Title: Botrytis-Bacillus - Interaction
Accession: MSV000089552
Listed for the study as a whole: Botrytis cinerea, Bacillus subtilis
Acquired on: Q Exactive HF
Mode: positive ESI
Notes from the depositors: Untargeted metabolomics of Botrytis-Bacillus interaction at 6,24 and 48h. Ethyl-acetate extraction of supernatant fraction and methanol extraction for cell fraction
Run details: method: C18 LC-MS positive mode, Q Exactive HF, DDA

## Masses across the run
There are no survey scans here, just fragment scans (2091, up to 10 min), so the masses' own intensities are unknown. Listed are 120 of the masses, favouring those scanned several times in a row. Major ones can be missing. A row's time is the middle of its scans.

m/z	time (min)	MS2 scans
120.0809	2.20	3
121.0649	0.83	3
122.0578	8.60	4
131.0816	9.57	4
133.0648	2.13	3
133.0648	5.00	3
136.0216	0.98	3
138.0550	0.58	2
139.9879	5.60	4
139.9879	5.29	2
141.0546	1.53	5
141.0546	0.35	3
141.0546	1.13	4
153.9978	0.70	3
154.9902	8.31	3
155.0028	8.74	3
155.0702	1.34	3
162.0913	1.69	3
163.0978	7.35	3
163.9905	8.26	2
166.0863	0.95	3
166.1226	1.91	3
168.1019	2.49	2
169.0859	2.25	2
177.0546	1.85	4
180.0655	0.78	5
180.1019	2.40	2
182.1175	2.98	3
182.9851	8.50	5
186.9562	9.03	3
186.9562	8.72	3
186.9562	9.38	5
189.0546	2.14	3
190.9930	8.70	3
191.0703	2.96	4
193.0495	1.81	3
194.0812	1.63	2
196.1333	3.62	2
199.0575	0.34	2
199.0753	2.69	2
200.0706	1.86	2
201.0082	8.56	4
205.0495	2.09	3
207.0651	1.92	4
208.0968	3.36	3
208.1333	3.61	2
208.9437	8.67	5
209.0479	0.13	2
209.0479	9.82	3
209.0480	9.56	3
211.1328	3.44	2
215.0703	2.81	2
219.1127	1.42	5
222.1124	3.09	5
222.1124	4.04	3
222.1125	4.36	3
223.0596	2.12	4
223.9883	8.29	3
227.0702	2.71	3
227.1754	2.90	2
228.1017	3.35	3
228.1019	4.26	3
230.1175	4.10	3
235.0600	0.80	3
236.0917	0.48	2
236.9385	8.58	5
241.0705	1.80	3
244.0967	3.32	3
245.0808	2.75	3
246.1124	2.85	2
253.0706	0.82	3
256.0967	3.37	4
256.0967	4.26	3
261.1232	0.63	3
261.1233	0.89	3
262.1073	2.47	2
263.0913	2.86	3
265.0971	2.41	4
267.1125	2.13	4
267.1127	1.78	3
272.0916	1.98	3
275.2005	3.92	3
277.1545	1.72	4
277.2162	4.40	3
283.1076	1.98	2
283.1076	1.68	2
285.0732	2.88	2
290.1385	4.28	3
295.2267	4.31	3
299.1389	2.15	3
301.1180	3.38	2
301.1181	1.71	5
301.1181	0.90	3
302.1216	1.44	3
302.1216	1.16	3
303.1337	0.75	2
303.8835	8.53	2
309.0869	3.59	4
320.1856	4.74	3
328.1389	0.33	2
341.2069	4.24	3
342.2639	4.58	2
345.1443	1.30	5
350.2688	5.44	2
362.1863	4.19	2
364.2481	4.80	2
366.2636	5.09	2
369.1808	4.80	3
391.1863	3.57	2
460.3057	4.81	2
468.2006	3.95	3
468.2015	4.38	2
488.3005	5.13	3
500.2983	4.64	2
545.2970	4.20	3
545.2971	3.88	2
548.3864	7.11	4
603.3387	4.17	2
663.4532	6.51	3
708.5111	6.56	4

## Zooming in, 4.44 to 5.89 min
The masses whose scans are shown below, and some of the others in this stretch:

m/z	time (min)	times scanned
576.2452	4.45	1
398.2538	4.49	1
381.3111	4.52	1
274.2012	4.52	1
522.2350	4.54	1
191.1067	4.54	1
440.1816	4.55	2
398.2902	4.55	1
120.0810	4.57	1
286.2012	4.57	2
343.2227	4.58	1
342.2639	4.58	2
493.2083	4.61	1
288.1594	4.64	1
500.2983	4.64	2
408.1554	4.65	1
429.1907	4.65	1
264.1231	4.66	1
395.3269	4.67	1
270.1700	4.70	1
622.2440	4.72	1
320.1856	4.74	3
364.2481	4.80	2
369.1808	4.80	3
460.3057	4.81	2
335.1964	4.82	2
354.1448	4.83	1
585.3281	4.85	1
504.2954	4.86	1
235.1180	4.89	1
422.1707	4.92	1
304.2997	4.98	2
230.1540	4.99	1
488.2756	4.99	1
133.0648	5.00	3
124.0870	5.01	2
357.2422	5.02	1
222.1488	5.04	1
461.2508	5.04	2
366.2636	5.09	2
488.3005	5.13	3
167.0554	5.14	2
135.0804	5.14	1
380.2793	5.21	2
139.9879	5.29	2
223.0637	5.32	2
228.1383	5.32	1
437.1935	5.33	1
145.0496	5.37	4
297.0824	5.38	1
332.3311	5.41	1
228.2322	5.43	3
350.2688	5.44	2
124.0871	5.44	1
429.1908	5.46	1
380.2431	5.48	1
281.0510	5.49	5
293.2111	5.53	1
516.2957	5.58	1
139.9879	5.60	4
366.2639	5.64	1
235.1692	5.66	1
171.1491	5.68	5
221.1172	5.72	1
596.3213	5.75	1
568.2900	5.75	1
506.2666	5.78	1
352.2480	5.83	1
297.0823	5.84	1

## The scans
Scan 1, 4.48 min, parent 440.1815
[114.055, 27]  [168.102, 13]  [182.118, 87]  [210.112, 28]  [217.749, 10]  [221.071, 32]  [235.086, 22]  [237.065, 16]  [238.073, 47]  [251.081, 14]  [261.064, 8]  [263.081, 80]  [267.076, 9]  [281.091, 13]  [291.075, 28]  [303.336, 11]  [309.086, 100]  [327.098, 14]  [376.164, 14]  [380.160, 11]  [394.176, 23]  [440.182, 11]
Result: Neutral losses: CH2O2 to 394.176, C2H4O2 to 380.160. Likely formula C23H25N3O6 ([M+H]+, ion C23H26N3O6+). Estimated probability 0.95.

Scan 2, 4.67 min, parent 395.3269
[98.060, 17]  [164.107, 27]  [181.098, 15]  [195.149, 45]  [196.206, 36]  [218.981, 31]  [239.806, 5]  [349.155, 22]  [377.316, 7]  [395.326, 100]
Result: Best ion formula, uncertain: C23H43N2O3+. Estimated probability 0.53.

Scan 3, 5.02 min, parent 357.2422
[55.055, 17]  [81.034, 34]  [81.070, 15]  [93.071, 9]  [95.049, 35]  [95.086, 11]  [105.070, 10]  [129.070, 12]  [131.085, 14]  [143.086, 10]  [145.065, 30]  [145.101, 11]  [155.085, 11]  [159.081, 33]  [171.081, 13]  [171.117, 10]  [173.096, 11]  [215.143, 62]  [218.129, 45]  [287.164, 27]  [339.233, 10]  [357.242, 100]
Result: Neutral losses: H2O to 339.233. By mass alone: 131.085 C10H11+, 129.070 C10H9+, 95.049 C6H7O+, 81.070 C6H9+, 81.034 C5H5O+.

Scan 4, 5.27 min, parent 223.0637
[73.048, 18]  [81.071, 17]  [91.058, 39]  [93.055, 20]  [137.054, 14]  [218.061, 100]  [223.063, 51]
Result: Reads as metal adduct ion. This scan alone may not settle the call. Estimated probability 0.82.

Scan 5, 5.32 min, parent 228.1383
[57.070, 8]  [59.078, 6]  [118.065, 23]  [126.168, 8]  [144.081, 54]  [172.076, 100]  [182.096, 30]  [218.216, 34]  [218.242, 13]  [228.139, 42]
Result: Neutral losses: C2H6O to 182.096, C4H8 to 172.076. Likely formula C15H17NO ([M+H]+, ion C15H18NO+). Estimated probability 0.86.
Chance of each structure for C15H17NO [M+H]+:
- 2,2,5-trimethyl-3,4-dihydropyrano[2,3-b]quinoline, Cc1c2c(nc3ccccc13)OC(C)(C)CC2 12%
- 2,2-dimethyl-1,3,4,10-tetrahydroacridin-9-one, CC1(C)CCc2[nH]c3ccccc3c(=O)c2C1 5%
- something else 83%

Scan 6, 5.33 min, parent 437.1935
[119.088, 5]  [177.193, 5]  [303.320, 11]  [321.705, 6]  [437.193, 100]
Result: Best ion formula, uncertain: C24H30NaO6+. This scan alone may not settle the call.

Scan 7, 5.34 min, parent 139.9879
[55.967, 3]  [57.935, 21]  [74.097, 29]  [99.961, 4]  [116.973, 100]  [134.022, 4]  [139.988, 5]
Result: Reads as inorganic or metal-containing ion. This scan alone may not settle the call. Estimated probability 0.78.

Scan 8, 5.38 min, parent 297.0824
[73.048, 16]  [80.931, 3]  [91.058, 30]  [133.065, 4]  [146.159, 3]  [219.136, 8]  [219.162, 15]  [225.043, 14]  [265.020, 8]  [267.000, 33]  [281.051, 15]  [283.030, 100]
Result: Reads as iron adduct ion (FeC10H25O4S+). Estimated probability 0.68.

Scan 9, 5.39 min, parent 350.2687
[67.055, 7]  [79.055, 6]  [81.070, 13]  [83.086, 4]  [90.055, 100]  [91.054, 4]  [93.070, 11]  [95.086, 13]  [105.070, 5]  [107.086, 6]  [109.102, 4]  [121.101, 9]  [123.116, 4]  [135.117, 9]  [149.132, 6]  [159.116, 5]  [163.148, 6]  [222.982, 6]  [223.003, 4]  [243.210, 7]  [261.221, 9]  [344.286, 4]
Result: Assigned ions: 135.117 C10H15+, 121.101 C9H13+, 95.086 C7H11+, 93.070 C7H9+, 90.055 C3H8NO2+, 81.070 C6H9+. Tentatively the lipid FA 18:3 amide of alanine (C21H35NO3, [M+H]+). Estimated probability 0.74.

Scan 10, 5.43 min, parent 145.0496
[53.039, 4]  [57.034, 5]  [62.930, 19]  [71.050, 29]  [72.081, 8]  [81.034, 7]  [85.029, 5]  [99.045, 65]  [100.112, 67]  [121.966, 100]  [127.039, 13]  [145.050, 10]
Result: Neutral losses: H2O to 127.039, CH2O2 to 99.045, C2H2O3 to 71.050. Ion formula C6H9O4+; adduct and structure open. May be an in-source fragment. Some main peaks are unassigned, so the spectrum may be mixed.

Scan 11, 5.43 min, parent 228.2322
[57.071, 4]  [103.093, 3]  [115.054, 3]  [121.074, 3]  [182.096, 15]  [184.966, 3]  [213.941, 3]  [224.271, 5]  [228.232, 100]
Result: Ion formula C14H30NO+; adduct and structure open. This scan alone may not settle the call.

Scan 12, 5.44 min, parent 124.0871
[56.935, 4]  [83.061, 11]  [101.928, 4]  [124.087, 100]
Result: Best ion formula, uncertain: C6H10N3+. Estimated probability 0.81.

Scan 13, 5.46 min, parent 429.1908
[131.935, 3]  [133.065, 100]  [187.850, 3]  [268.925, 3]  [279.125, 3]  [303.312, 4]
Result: Best ion formula, uncertain: C24H29O7+. Estimated probability 0.68.

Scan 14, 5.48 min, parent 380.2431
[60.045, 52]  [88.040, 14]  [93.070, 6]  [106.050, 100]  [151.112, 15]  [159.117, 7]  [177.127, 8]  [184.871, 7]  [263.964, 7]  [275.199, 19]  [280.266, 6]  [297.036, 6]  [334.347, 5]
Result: Likely formula C21H33NO5 ([M+H]+, ion C21H34NO5+). Estimated probability 0.88.

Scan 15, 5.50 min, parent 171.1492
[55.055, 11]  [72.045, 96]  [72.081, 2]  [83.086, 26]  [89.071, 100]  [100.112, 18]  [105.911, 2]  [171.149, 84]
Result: Assigned ions: 89.071 C3H9N2O+, 83.086 C6H11+, 72.045 C3H6NO+. Likely formula C9H18N2O ([M+H]+, ion C9H19N2O+). Estimated probability 0.89.
Chance of each structure for C9H18N2O [M+H]+:
- 3-Cyclohexyl-1,1-dimethylurea, CN(C)C(=O)NC1CCCCC1 28%
- something else 72%

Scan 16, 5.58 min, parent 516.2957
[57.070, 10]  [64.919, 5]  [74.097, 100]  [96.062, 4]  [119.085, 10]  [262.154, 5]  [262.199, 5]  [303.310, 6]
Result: Best ion formula, uncertain: C29H42NO7+. Another ion of the same compound would help confirm this. Estimated probability 0.61.

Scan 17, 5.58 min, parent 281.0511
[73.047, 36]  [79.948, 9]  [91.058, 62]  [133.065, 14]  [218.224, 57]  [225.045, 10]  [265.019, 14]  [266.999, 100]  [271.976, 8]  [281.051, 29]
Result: Reads as siloxane background ion. Estimated probability 0.95.

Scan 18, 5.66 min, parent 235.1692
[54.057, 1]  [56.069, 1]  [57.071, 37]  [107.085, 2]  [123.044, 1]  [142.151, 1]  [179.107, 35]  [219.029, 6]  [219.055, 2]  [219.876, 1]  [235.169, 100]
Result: Neutral losses: C4H8 to 179.107. Peaks explained: 179.107 C11H15O2+, 107.085 C8H11+, 57.071 C4H9+. Likely 3,5-Ditert-butyl-4-hydroxybenzaldehyde, CC(C)(C)c1cc(C=O)cc(C(C)(C)C)c1O (C15H22O2, [M+H]+). Estimated probability 0.87.
Chance of each structure for C15H22O2 [M+H]+:
- 3,5-Ditert-butyl-4-hydroxybenzaldehyde, CC(C)(C)c1cc(C=O)cc(C(C)(C)C)c1O 87%
- 3,5-Di-tert-butylsalicylaldehyde, CC(C)(C)c1cc(C=O)c(O)c(C(C)(C)C)c1 6%
- something else 7%

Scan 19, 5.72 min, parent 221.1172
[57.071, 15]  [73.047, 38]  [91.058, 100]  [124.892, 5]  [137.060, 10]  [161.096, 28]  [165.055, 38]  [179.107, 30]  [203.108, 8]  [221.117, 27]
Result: Neutral losses: C2H2O to 179.107, C4H8 to 165.055, C2H4O2 to 161.096. Likely formula C13H16O3 ([M+H]+, ion C13H17O3+).

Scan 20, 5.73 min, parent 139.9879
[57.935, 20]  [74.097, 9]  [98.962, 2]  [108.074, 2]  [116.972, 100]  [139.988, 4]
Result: Reads as inorganic or metal-containing ion. This scan alone may not settle the call. Estimated probability 0.78.

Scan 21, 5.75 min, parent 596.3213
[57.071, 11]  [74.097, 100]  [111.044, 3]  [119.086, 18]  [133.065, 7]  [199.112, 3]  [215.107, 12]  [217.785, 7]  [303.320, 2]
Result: Candidate ion formulas, none certain: C34H46NO8+ 0.76. If right, neutral C34H45NO8, [M+H]+. Under C34H46NO8+: peaks explained: 215.107 C14H15O2+, 119.086 C9H11+, 74.097 C4H12N+.

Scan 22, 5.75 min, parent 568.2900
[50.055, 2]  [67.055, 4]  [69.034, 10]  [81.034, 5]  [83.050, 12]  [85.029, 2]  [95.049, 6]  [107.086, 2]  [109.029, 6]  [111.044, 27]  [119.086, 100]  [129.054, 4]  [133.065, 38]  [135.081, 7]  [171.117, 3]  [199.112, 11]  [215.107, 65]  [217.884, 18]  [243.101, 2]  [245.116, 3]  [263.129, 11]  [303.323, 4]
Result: Fragment formulas: 215.107 C14H15O2+, 133.065 C9H9O+, 119.086 C9H11+, 111.044 C6H7O2+. Best ion formula, uncertain: C32H42NO8+. Estimated probability 0.51.

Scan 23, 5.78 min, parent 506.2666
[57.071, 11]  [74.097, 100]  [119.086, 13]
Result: By mass alone: 119.086 C9H11+, 74.097 C4H12N+.

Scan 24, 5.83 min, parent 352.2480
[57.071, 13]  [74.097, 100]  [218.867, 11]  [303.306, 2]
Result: Best ion formula, uncertain: C20H34NO4+. Estimated probability 0.78.

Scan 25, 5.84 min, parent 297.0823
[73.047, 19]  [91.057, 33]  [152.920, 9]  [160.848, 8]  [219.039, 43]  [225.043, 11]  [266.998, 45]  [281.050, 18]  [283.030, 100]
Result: Reads as iron adduct ion (FeC10H25O4S+). Estimated probability 0.68.

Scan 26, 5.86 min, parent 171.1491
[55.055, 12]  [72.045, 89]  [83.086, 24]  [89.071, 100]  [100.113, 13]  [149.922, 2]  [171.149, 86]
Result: Likely formula C9H18N2O ([M+H]+, ion C9H19N2O+). Estimated probability 0.90.
Chance of each structure for C9H18N2O [M+H]+:
- 3-Cyclohexyl-1,1-dimethylurea, CN(C)C(=O)NC1CCCCC1 28%
- something else 72%

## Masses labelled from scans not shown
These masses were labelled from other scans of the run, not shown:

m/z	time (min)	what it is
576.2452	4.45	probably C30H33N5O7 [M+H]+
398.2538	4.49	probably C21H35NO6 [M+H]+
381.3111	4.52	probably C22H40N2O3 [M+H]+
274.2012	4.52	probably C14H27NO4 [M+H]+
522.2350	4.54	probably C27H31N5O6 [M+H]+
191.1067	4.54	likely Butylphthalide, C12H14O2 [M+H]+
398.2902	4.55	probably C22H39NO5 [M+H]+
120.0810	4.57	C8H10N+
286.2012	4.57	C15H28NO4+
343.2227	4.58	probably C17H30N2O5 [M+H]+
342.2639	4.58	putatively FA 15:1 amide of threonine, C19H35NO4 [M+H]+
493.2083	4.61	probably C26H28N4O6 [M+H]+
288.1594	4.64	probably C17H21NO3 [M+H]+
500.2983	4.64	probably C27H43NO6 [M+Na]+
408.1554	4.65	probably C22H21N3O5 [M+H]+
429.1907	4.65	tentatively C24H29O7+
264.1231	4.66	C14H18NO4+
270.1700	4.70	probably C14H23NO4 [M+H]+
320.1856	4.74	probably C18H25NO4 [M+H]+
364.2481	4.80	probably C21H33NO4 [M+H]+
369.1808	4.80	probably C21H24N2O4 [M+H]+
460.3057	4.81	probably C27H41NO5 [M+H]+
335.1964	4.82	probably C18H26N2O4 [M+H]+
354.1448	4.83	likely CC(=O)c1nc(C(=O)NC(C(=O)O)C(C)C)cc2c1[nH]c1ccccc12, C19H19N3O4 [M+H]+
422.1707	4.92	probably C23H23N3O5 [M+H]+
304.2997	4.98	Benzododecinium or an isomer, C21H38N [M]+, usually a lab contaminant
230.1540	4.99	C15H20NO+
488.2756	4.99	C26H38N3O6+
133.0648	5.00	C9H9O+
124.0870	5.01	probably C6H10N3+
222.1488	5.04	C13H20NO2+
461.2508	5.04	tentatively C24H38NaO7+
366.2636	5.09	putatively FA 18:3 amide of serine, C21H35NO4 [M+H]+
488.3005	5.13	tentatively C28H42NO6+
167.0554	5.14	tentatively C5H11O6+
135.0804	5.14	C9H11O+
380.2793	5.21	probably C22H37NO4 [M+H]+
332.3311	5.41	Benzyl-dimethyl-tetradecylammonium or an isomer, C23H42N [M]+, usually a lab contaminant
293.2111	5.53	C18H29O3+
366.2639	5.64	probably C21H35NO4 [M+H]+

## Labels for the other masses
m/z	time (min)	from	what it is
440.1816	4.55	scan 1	probably C23H25N3O6 [M+H]+
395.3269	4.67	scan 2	tentatively C23H43N2O3+
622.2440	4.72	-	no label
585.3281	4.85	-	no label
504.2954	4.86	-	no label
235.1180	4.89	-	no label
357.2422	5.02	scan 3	no label
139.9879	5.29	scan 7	probably an inorganic or metal-containing ion
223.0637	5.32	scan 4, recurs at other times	probably a metal adduct ion (perhaps background, or a peak's tail)
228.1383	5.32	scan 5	probably C15H17NO [M+H]+
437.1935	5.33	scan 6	tentatively C24H30NaO6+
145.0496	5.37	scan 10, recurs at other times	probably C6H9O4+ (the spectrum may be mixed) (perhaps background, or a peak's tail)
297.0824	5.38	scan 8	probably an iron adduct ion
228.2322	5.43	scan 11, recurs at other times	probably C14H30NO+ (perhaps background, or a peak's tail)
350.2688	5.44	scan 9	tentatively FA 18:3 amide of alanine, C21H35NO3 [M+H]+
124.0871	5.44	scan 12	tentatively C6H10N3+
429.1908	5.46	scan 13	tentatively C24H29O7+
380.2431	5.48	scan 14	probably C21H33NO5 [M+H]+
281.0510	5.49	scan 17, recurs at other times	probably a siloxane background ion (perhaps background, or a peak's tail)
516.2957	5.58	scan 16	tentatively C29H42NO7+
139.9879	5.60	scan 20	probably an inorganic or metal-containing ion
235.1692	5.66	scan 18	likely 3,5-Ditert-butyl-4-hydroxybenzaldehyde, C15H22O2 [M+H]+, usually a lab contaminant
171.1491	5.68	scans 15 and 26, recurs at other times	probably C9H18N2O [M+H]+ (perhaps background, or a peak's tail)
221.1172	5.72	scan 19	probably C13H16O3 [M+H]+
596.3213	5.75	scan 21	no label
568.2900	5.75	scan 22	tentatively C32H42NO8+
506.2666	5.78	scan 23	no label
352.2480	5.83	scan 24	tentatively C20H34NO4+
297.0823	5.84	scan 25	probably an iron adduct ion